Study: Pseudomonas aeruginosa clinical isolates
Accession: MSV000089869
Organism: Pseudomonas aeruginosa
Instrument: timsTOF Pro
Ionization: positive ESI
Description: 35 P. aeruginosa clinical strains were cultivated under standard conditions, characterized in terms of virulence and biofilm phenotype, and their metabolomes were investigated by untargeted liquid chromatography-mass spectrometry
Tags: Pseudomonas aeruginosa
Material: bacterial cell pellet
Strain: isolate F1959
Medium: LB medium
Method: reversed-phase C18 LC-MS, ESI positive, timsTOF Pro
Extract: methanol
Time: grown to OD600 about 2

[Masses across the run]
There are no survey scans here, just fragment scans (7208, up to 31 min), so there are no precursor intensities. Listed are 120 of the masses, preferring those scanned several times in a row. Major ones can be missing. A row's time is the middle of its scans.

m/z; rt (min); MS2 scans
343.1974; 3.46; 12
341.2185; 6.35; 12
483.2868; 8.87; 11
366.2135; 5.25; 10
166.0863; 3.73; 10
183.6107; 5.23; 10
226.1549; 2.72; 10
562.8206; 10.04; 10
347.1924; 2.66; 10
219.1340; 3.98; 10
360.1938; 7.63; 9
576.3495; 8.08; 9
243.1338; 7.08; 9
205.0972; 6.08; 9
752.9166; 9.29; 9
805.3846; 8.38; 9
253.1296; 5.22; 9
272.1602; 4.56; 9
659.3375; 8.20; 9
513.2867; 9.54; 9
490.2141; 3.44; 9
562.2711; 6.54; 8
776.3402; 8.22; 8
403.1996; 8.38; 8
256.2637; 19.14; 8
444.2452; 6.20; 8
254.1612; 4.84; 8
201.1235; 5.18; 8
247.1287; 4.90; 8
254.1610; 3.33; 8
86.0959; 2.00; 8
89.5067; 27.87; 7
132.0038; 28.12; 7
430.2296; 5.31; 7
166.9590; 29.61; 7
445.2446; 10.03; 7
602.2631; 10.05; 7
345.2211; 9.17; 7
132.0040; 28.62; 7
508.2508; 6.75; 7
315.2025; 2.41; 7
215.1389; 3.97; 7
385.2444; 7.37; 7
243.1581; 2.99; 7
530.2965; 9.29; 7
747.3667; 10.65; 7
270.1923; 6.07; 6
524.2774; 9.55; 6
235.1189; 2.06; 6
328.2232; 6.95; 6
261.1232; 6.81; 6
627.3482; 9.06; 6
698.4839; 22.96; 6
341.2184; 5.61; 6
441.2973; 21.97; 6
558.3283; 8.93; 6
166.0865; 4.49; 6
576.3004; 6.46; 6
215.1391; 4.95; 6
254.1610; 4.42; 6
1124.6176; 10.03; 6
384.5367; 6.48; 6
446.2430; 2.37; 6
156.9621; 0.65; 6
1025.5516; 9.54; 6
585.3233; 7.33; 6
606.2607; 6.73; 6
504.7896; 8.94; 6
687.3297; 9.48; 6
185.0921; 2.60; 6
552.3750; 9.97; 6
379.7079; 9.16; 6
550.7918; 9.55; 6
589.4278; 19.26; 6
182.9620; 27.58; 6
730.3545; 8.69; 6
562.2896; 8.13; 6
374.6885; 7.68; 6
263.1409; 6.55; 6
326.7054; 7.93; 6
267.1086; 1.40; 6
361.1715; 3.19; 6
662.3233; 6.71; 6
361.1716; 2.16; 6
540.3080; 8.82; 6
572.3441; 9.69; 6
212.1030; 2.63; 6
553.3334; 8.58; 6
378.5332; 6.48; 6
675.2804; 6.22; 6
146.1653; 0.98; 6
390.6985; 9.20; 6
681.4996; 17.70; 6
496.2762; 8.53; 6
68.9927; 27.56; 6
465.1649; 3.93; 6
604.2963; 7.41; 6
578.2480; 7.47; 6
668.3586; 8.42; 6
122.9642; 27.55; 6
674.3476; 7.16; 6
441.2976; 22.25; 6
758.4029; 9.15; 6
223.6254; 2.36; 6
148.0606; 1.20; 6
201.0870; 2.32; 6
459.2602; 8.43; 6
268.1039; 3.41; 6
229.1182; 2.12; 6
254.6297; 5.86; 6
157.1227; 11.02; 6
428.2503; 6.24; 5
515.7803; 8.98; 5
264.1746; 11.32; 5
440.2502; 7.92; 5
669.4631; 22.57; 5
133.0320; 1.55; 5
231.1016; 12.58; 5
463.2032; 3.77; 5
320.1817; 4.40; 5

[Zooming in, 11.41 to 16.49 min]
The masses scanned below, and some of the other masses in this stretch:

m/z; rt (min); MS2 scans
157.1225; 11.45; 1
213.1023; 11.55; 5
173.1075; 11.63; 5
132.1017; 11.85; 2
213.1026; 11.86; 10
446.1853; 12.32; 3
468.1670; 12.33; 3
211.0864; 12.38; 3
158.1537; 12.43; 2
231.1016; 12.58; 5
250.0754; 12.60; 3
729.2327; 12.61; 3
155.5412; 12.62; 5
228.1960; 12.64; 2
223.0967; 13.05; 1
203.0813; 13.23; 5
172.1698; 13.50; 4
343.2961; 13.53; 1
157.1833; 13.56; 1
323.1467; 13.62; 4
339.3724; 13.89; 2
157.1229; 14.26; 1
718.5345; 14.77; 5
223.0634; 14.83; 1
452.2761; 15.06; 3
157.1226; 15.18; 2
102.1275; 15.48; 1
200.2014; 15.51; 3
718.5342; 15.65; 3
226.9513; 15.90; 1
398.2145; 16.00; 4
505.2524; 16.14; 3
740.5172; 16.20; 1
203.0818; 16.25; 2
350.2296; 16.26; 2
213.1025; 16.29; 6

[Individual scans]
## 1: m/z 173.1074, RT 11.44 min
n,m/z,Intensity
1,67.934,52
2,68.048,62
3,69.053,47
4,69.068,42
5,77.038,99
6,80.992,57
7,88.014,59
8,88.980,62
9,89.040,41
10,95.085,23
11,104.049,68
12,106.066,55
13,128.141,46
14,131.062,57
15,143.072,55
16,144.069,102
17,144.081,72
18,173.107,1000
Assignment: The ion is C11H13N2+.

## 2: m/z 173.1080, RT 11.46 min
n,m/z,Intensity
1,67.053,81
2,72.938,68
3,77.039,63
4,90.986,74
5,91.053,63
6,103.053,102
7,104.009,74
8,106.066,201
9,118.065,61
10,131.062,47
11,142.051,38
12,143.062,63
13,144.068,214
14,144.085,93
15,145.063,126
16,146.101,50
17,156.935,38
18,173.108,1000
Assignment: Ion formula probably C11H13N2+.

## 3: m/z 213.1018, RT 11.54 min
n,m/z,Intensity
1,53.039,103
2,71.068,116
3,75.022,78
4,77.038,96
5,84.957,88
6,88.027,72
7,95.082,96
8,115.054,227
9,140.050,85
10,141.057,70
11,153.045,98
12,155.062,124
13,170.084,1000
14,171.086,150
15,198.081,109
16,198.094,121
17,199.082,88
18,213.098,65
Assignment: Ion C13H13N2O+, likely [M+H]+ of C13H12N2O; structure open. (p = 0.94).
Annotated peaks: 170.084 = C11H10N2+• | 140.050 = C10H6N+ (C3H7NO lost) | 115.054 = C9H7+ (C4H6N2O lost) | 77.038 = C6H5+ | 53.039 = C4H5+
Candidates for C13H12N2O [M+H]+, with the chance of each: Harmine, COc1ccc2c(c1)[nH]c1c(C)nccc12: 0.34 | 6-Methoxyharman, COc1ccc2[nH]c3c(C)nccc3c2c1: 0.08 | 7-methoxy-1-methyl-2H-pyrido[3,4-b]indole, COc1ccc2c3cc[nH]c(C)c-3nc2c1: 0.07 | something else: 0.51

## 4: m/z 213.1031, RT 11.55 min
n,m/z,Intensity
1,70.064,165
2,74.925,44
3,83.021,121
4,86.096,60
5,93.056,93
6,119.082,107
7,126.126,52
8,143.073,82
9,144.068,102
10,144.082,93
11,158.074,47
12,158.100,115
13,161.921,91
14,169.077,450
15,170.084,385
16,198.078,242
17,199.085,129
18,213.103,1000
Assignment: Ion C13H13N2O+, likely [M+H]+ of C13H12N2O; structure open. (p = 0.79).
Annotated peaks: 213.103 = C13H13N2O+ precursor | 198.078 = C12H10N2O+• | 170.084 = C11H10N2+• | 169.077 = C11H9N2+ (C2H4O lost) | 144.082 = C10H10N+ (C3H3NO lost) | 144.068 = C9H8N2+• | 143.073 = C10H9N+•
Candidates for C13H12N2O [M+H]+, with the chance of each: Harmine, COc1ccc2c(c1)[nH]c1c(C)nccc12: 0.43 | 6-Methoxyharman, COc1ccc2[nH]c3c(C)nccc3c2c1: 0.06 | something else: 0.51

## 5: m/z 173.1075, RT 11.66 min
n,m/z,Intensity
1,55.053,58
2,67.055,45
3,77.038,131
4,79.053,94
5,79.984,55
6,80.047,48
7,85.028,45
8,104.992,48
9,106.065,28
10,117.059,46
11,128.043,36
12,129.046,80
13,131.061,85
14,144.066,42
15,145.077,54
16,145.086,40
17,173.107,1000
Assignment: The ion is C11H13N2+. (p = 0.93).
Annotated peaks: 173.107 = C11H13N2+ precursor | 145.077 = C9H9N2+ (C2H4 lost) | 131.061 = C8H7N2+ (C3H6 lost) | 129.046 = C8H5N2+ (C3H8 lost) | 106.065 = C7H8N+ (C4H5N lost) | 79.053 = C6H7+ (C5H6N2 lost) | 77.038 = C6H5+ (C5H8N2 lost) | 67.055 = C5H7+

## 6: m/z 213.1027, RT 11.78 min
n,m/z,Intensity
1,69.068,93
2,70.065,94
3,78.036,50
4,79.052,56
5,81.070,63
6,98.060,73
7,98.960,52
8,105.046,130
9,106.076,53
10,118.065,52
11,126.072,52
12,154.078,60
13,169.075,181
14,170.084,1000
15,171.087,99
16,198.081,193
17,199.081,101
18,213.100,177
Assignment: Ion C13H13N2O+, likely [M+H]+ of C13H12N2O; structure open. (p = 0.96).
Annotated peaks: 213.100 = C13H13N2O+ precursor | 170.084 = C11H10N2+• | 169.075 = C11H9N2+ (C2H4O lost) | 118.065 = C8H8N+ (C5H5NO lost) | 98.060 = C5H8NO+ | 81.070 = C6H9+ | 70.065 = C4H8N+
Candidates for C13H12N2O [M+H]+, with the chance of each: Harmine, COc1ccc2c(c1)[nH]c1c(C)nccc12: 0.25 | 6-Methoxyharman, COc1ccc2[nH]c3c(C)nccc3c2c1: 0.08 | 7-methoxy-1-methyl-2H-pyrido[3,4-b]indole, COc1ccc2c3cc[nH]c(C)c-3nc2c1: 0.04 | something else: 0.63

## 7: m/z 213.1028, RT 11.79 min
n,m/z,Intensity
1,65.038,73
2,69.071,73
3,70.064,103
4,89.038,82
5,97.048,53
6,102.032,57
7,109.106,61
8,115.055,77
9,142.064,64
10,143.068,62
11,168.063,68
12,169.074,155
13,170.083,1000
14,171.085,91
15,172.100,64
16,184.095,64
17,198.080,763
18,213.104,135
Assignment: Ion C13H13N2O+, likely [M+H]+ of C13H12N2O; structure open. (p = 0.90).
Annotated peaks: 213.104 = C13H13N2O+ precursor | 198.080 = C12H10N2O+• | 170.083 = C11H10N2+• | 115.055 = C9H7+ (C4H6N2O lost) | 89.038 = C7H5+ | 65.038 = C5H5+
Candidates for C13H12N2O [M+H]+, with the chance of each: Harmine, COc1ccc2c(c1)[nH]c1c(C)nccc12: 0.25 | 6-Methoxyharman, COc1ccc2[nH]c3c(C)nccc3c2c1: 0.10 | something else: 0.65

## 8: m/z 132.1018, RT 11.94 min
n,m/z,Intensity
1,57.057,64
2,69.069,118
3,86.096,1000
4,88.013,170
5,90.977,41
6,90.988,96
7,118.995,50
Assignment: Ion C6H14NO2+, likely [M+H]+ of C6H13NO2; structure open. (p = 0.98).
Annotated peaks: 86.096 = C5H12N+ (CH2O2 lost) | 69.069 = C5H9+ (CH5NO2 lost)
Candidates for C6H13NO2 [M+H]+, with the chance of each: Leucine, CC(C)CC(N)C(=O)O: 0.33 | Isoleucine, CCC(C)C(N)C(=O)O: 0.04 | something else: 0.63

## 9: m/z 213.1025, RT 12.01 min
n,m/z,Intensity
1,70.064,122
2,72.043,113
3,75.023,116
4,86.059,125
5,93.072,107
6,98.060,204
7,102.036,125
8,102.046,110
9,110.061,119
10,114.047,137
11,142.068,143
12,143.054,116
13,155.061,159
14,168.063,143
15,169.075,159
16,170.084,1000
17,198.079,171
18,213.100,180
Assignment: Ion C13H13N2O+, likely [M+H]+ of C13H12N2O; structure open. (p = 0.91).
Annotated peaks: 198.079 = C12H10N2O+• | 170.084 = C11H10N2+• | 169.075 = C11H9N2+ (C2H4O lost) | 155.061 = C10H7N2+ (C3H6O lost) | 114.047 = C9H6+• | 110.061 = C6H8NO+ | 102.046 = C8H6+• | 98.060 = C5H8NO+ | 70.064 = C4H8N+
Candidates for C13H12N2O [M+H]+, with the chance of each: Harmine, COc1ccc2c(c1)[nH]c1c(C)nccc12: 0.34 | 6-Methoxyharman, COc1ccc2[nH]c3c(C)nccc3c2c1: 0.19 | something else: 0.47

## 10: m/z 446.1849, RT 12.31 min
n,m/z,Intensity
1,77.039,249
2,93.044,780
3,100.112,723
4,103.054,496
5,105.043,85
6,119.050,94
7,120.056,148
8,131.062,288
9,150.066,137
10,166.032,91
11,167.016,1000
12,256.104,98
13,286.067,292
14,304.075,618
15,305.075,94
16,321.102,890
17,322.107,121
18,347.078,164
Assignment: Ion C21H28N5O4S+, likely [M+H]+ of C21H27N5O4S; structure open. (p = 0.99). Class: Benzene and substituted derivatives.
Annotated peaks: 321.102 = C14H17N4O3S+ | 305.075 = C18H13N2OS+ | 304.075 = C14H14N3O3S+ | 286.067 = C16H14O3S+• | 256.104 = C9H14N5O4+ | 167.016 = C8H7O2S+ | 166.032 = C8H8NOS+ | 150.066 = C7H8N3O+ | 120.056 = C6H6N3+ | 119.050 = C8H7O+ | 103.054 = C8H7+ | 100.112 = C6H14N+ | 93.044 = C5H5N2+ | 77.039 = C6H5+

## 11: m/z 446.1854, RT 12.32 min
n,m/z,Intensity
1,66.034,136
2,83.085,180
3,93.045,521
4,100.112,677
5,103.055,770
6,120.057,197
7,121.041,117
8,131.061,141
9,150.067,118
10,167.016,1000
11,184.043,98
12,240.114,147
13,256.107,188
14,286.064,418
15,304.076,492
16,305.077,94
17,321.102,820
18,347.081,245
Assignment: Ion C21H28N5O4S+, likely [M+H]+ of C21H27N5O4S; structure open. (p = 1.00). Class: Benzene and substituted derivatives.
Annotated peaks: 347.081 = C15H15N4O4S+ (C6H13N lost) | 321.102 = C14H17N4O3S+ | 304.076 = C14H14N3O3S+ | 286.064 = C14H12N3O2S+ | 184.043 = C8H10NO2S+ | 167.016 = C8H7O2S+ | 150.067 = C7H8N3O+ | 131.061 = C8H7N2+ | 120.057 = C8H8O+• | 103.055 = C8H7+ | 100.112 = C6H14N+ | 93.045 = C5H5N2+ | 83.085 = C6H11+ | 66.034 = C4H4N+

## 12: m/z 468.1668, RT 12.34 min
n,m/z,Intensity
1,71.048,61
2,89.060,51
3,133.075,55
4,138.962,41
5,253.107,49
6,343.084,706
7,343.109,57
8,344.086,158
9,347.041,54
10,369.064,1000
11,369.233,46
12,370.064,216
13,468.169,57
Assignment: Comes out with scan 10, and together they fit one molecule, C21H27N5O4S, as [M+H]+ there and [M+Na]+ here. So this ion is probably C21H27N5NaO4S+.
Annotated peaks: 468.169 = C21H27N5NaO4S+ precursor | 369.064 = C15H14N4NaO4S+ (C6H13N lost) | 343.109 = C16H20N2NaO3S+ | 343.084 = C14H16N4NaO3S+ | 133.075 = C6H10N2Na+

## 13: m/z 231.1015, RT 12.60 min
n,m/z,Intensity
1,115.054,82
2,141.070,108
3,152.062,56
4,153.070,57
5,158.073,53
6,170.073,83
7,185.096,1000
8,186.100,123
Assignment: The ion is C14H15O3+. (p = 1.00).
Annotated peaks: 185.096 = C13H13O+ (CH2O2 lost) | 153.070 = C12H9+ (C2H6O3 lost) | 141.070 = C11H9+ (C3H6O3 lost) | 115.054 = C9H7+

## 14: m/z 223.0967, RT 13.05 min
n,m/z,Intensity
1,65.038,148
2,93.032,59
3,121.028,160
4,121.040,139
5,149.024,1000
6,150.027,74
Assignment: Ion C12H15O4+, likely [M+H]+ of C12H14O4; structure open. (p = 0.96).
Annotated peaks: 149.024 = C8H5O3+ (C4H10O lost) | 121.028 = C7H5O2+

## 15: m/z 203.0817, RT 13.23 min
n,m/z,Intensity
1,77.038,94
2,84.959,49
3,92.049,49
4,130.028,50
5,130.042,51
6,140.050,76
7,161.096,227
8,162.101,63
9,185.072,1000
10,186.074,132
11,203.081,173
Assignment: Ion C11H11N2O2+, likely [M+H]+ of C11H10N2O2; structure open. (p = 0.94).
Annotated peaks: 203.081 = C11H11N2O2+ precursor | 185.072 = C11H9N2O+ (H2O lost) | 140.050 = C10H6N+ (CH5NO2 lost) | 92.049 = C6H6N+ | 77.038 = C6H5+
Candidates for C11H10N2O2 [M+H]+, with the chance of each: Vasicinone, O=c1c2ccccc2nc2n1CCC2O: 0.22 | N-(5-methyl-1,2-oxazol-3-yl)benzamide, Cc1cc(NC(=O)c2ccccc2)no1: 0.05 | 5-(hydroxymethyl)-2-phenyl-1H-pyrimidin-6-one, O=c1[nH]c(-c2ccccc2)ncc1CO: 0.03 | something else: 0.70

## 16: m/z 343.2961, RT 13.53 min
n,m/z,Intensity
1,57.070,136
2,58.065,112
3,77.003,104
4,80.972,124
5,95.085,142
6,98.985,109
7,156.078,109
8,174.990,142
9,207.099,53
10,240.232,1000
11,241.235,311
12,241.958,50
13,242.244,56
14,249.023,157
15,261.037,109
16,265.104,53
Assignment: The ion is C19H39N2O3+. (p = 1.00). Class: Carboxylic acids and derivatives.
Annotated peaks: 240.232 = C15H30NO+ | 95.085 = C7H11+ | 58.065 = C3H8N+ | 57.070 = C4H9+

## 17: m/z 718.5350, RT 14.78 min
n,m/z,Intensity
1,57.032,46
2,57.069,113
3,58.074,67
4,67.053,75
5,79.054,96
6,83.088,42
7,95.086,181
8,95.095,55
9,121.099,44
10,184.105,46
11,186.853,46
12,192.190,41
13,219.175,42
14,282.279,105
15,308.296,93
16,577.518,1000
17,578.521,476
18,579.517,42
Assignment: [M+H]+ of PE 34:1, C39H76NO8P (rule-based lipid annotation). Sum composition; the individual chains are not resolved.
Annotated peaks: 577.518 = C37H69O4+ | 308.296 = C20H38NO+ | 282.279 = C18H36NO+ | 219.175 = C15H23O+ | 95.086 = C7H11+ | 79.054 = C6H7+ | 67.053 = C5H7+

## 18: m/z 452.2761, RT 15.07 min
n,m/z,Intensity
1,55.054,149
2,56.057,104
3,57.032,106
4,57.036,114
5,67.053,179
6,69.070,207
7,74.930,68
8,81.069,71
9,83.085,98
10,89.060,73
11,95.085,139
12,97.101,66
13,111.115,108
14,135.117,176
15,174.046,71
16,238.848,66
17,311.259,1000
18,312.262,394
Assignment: [M+H]+ of LPE 16:1, C21H42NO7P (rule-based lipid annotation). The chain is known only by its carbons and double bonds.
Annotated peaks: 311.259 = C19H35O3+ | 135.117 = C10H15+ | 97.101 = C7H13+ | 95.085 = C7H11+ | 89.060 = C4H9O2+ | 81.069 = C6H9+ | 69.070 = C5H9+ | 55.054 = C4H7+

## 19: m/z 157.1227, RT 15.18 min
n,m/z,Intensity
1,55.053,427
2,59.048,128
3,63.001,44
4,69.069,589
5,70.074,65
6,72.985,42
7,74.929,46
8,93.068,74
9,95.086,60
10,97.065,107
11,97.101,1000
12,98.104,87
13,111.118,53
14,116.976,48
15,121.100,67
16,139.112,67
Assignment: Ion C9H17O2+, likely [M+H]+ of C9H16O2; structure open. (p = 0.89). Class: Lactones.
Annotated peaks: 139.112 = C9H15O+ (H2O lost) | 121.100 = C9H13+ (2 H2O lost) | 111.118 = C8H15+ (CH2O2 lost) | 97.101 = C7H13+ (C2H4O2 lost) | 97.065 = C6H9O+ (C3H8O lost) | 95.086 = C7H11+ (C2H6O2 lost) | 69.069 = C5H9+ (C4H8O2 lost) | 55.053 = C4H7+

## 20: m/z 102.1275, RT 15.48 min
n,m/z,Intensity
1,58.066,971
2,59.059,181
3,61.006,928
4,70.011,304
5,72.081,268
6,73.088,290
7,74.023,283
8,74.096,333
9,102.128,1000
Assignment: Ion C6H16N+, likely [M+H]+ of C6H15N; structure open. (p = 0.96). Class: Organonitrogen compounds.
Annotated peaks: 102.128 = C6H16N+ precursor | 74.096 = C4H12N+ (C2H4 lost) | 72.081 = C4H10N+ (C2H6 lost) | 58.066 = C3H8N+ (C3H8 lost)
Candidates for C6H15N [M+H]+, with the chance of each: Triethylamine, CCN(CC)CC: 0.43 | something else: 0.57

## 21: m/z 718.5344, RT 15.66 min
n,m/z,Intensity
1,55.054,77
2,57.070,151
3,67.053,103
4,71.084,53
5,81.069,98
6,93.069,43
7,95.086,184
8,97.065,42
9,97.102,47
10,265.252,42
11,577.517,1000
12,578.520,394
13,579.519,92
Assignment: PE 34:1, C39H76NO8P, [M+H]+; phosphatidylethanolamine by its class-specific fragments. Sum composition; the individual chains are not resolved.
Annotated peaks: 577.517 = C37H69O4+ | 265.252 = C18H33O+ | 97.102 = C7H13+ | 97.065 = C6H9O+ | 95.086 = C7H11+ | 67.053 = C5H7+ | 57.070 = C4H9+ | 55.054 = C4H7+

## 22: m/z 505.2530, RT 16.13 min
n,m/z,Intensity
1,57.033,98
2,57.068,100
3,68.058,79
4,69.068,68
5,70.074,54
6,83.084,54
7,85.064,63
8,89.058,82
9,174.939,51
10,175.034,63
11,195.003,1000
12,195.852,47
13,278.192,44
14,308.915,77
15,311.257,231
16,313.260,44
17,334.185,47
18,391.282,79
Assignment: Tentatively the lipid LPG 16:1 (C22H43O9P, [M+Na]+). (p = 0.62).
Annotated peaks: 195.003 = C3H9NaO6P+ | 85.064 = C5H9O+ | 57.033 = C3H5O+

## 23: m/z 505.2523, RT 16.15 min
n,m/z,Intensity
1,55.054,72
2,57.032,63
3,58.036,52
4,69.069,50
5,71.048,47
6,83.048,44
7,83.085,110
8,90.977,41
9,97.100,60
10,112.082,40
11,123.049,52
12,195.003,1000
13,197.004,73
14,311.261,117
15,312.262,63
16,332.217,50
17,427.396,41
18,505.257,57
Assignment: Tentatively the lipid LPG 16:1 (C22H43O9P, [M+Na]+). (p = 0.54).
Annotated peaks: 505.257 = C22H43NaO9P+ precursor | 195.003 = C3H9NaO6P+ | 83.048 = C3H8NaO+ | 69.069 = C5H9+ | 55.054 = C4H7+

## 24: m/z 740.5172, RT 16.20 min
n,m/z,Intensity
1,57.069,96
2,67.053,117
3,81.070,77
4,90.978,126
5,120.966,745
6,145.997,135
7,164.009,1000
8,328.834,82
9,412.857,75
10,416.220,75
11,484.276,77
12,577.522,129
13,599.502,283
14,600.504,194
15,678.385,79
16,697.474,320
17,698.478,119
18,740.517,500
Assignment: Likely the lipid PE 34:1 (C39H76NO8P, [M+Na]+). Another ion of the same compound would help confirm this. (p = 0.72).
Annotated peaks: 740.517 = C39H76NNaO8P+ precursor | 599.502 = C37H68NaO4+ | 577.522 = C37H69O4+ | 416.220 = C20H35NO6P+ | 164.009 = C2H8NNaO4P+ | 90.978 = C3NaO2+ | 81.070 = C6H9+ | 57.069 = C4H9+

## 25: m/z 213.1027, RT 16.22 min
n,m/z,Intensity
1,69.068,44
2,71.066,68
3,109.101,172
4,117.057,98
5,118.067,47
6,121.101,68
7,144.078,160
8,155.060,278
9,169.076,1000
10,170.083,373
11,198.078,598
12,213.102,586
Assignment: [M+H]+ of C13H12N2O, probably Harmine, COc1ccc2c(c1)[nH]c1c(C)nccc12. (p = 0.86).
Annotated peaks: 213.102 = C13H13N2O+ precursor | 198.078 = C12H10N2O+• | 170.083 = C11H10N2+• | 169.076 = C11H9N2+ (C2H4O lost) | 155.060 = C10H7N2+ (C3H6O lost)
Candidates for C13H12N2O [M+H]+, with the chance of each: Harmine, COc1ccc2c(c1)[nH]c1c(C)nccc12: 0.86 | something else: 0.14

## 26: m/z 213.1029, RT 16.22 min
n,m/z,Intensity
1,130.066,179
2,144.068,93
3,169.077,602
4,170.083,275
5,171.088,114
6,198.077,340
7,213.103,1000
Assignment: [M+H]+ of C13H12N2O, probably Harmine, COc1ccc2c(c1)[nH]c1c(C)nccc12. (p = 0.85). Class: Harmala alkaloids.
Annotated peaks: 213.103 = C13H13N2O+ precursor | 169.077 = C11H9N2+ (C2H4O lost) | 144.068 = C9H8N2+• | 130.066 = C9H8N+ (C4H5NO lost)
Candidates for C13H12N2O [M+H]+, with the chance of each: Harmine, COc1ccc2c(c1)[nH]c1c(C)nccc12: 0.85 | something else: 0.15

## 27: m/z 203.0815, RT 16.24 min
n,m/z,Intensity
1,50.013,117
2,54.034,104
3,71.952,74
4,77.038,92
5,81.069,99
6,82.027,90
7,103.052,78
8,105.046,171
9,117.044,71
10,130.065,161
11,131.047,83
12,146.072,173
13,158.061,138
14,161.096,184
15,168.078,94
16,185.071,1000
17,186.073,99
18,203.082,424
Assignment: Tentatively Vasicinone, O=c1c2ccccc2nc2n1CCC2O (C11H10N2O2, [M+H]+). (p = 0.61). Class: Diazanaphthalenes.
Annotated peaks: 203.082 = C11H11N2O2+ precursor | 185.071 = C11H9N2O+ (H2O lost) | 158.061 = C10H8NO+ (CH3NO lost) | 146.072 = C10H10O+• | 130.065 = C9H8N+ (C2H3NO2 lost) | 117.044 = C7H5N2+ (C4H6O2 lost) | 105.046 = C6H5N2+ (C5H6O2 lost) | 77.038 = C6H5+ | 54.034 = C3H4N+
Candidates for C11H10N2O2 [M+H]+, with the chance of each: Vasicinone, O=c1c2ccccc2nc2n1CCC2O: 0.61 | something else: 0.39

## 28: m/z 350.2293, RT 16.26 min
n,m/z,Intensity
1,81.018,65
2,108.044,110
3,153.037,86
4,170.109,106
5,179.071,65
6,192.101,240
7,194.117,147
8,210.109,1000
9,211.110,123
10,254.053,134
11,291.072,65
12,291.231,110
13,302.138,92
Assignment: Ion formula probably C18H33NNaO4+. A better scan would help confirm this. (p = 0.77).
Annotated peaks: 291.231 = C17H32NaO2+ (CHNO2 lost) | 210.109 = C9H17NNaO3+ | 194.117 = C11H16NO2+ | 179.071 = C10H11O3+ | 170.109 = C13H14+• | 108.044 = C6H6NO+

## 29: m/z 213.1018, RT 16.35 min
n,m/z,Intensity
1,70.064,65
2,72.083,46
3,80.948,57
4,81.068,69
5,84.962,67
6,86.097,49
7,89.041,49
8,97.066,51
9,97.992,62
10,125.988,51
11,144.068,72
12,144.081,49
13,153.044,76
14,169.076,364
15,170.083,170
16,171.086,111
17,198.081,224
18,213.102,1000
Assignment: Ion C13H13N2O+, likely [M+H]+ of C13H12N2O; structure open. A better scan would help confirm this. (p = 0.87).
Annotated peaks: 213.102 = C13H13N2O+ precursor | 170.083 = C11H10N2+• | 169.076 = C11H9N2+ (C2H4O lost) | 144.081 = C10H10N+ (C3H3NO lost) | 144.068 = C9H8N2+• | 97.066 = C6H9O+ | 70.064 = C4H8N+
Candidates for C13H12N2O [M+H]+, with the chance of each: Harmine, COc1ccc2c(c1)[nH]c1c(C)nccc12: 0.35 | 6-Methoxyharman, COc1ccc2[nH]c3c(C)nccc3c2c1: 0.06 | something else: 0.59

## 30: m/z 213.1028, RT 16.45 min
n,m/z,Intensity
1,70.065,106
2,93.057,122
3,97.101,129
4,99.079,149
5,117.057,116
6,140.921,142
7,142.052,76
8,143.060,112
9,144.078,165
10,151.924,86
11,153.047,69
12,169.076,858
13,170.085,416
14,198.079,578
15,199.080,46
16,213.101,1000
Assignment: [M+H]+ of C13H12N2O, probably Harmine, COc1ccc2c(c1)[nH]c1c(C)nccc12. (p = 0.83). Class: Harmala alkaloids.
Annotated peaks: 213.101 = C13H13N2O+ precursor | 198.079 = C12H10N2O+• | 169.076 = C11H9N2+ (C2H4O lost) | 143.060 = C9H7N2+ (C4H6O lost) | 117.057 = C8H7N+• | 93.057 = C6H7N+• | 70.065 = C4H8N+
Candidates for C13H12N2O [M+H]+, with the chance of each: Harmine, COc1ccc2c(c1)[nH]c1c(C)nccc12: 0.83 | something else: 0.17

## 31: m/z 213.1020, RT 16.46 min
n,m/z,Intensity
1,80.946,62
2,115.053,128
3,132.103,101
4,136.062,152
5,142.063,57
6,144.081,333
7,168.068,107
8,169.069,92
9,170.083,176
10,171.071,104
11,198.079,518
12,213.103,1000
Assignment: Tentatively Harmine, COc1ccc2c(c1)[nH]c1c(C)nccc12 (C13H12N2O, [M+H]+). (p = 0.52).
Annotated peaks: 213.103 = C13H13N2O+ precursor | 198.079 = C12H10N2O+• | 170.083 = C11H10N2+• | 168.068 = C11H8N2+• | 144.081 = C10H10N+ (C3H3NO lost)
Candidates for C13H12N2O [M+H]+, with the chance of each: Harmine, COc1ccc2c(c1)[nH]c1c(C)nccc12: 0.52 | 6-Methoxyharman, COc1ccc2[nH]c3c(C)nccc3c2c1: 0.04 | something else: 0.44

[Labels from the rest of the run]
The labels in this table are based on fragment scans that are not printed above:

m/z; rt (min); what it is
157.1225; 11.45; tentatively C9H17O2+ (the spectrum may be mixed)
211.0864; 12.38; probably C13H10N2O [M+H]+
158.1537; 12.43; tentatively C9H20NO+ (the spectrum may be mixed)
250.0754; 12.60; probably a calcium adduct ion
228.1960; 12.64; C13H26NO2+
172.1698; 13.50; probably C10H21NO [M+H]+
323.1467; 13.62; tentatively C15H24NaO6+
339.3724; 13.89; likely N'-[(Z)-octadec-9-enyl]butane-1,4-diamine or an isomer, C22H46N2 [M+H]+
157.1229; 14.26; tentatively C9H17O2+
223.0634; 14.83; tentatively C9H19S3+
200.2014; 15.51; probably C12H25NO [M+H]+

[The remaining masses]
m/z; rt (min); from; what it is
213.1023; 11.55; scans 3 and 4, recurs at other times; probably C13H12N2O [M+H]+ (perhaps background, or a peak's tail)
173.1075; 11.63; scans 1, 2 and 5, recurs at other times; probably C11H13N2+ (perhaps background, or a peak's tail)
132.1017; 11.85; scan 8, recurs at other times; probably C6H13NO2 [M+H]+ (perhaps background, or a peak's tail)
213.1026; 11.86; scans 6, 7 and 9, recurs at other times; probably C13H12N2O [M+H]+ (perhaps background, or a peak's tail)
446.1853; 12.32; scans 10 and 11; probably C21H27N5O4S [M+H]+
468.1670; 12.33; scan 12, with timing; probably [M+Na]+ of the molecule that gives 446.1853 (C21H27N5O4S)
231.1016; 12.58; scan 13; C14H15O3+
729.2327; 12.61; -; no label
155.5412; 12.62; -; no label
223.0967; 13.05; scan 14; probably C12H14O4 [M+H]+
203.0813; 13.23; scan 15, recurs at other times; probably C11H10N2O2 [M+H]+ (perhaps background, or a peak's tail)
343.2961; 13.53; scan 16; C19H39N2O3+
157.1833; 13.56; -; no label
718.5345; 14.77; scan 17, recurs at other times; PE 34:1, C39H76NO8P [M+H]+ (perhaps background, or a peak's tail)
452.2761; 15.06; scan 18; LPE 16:1, C21H42NO7P [M+H]+
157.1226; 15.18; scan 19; probably C9H16O2 [M+H]+
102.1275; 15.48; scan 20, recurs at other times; probably C6H15N [M+H]+ (perhaps background, or a peak's tail)
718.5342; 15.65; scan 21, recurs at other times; PE 34:1, C39H76NO8P [M+H]+ (perhaps background, or a peak's tail)
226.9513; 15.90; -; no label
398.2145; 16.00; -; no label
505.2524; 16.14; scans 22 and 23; tentatively LPG 16:1, C22H43O9P [M+Na]+
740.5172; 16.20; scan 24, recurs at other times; likely PE 34:1, C39H76NO8P [M+Na]+ (perhaps background, or a peak's tail)
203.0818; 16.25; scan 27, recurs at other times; tentatively Vasicinone, C11H10N2O2 [M+H]+ (perhaps background, or a peak's tail)
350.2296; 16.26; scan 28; tentatively C18H33NNaO4+
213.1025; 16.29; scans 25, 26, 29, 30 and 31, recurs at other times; likely Harmine, C13H12N2O [M+H]+ (perhaps background, or a peak's tail)

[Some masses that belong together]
- At 12.32 min, 2 masses probably come from one molecule, C21H27N5O4S: 446.1853 [M+H]+ and 468.1670 [M+Na]+.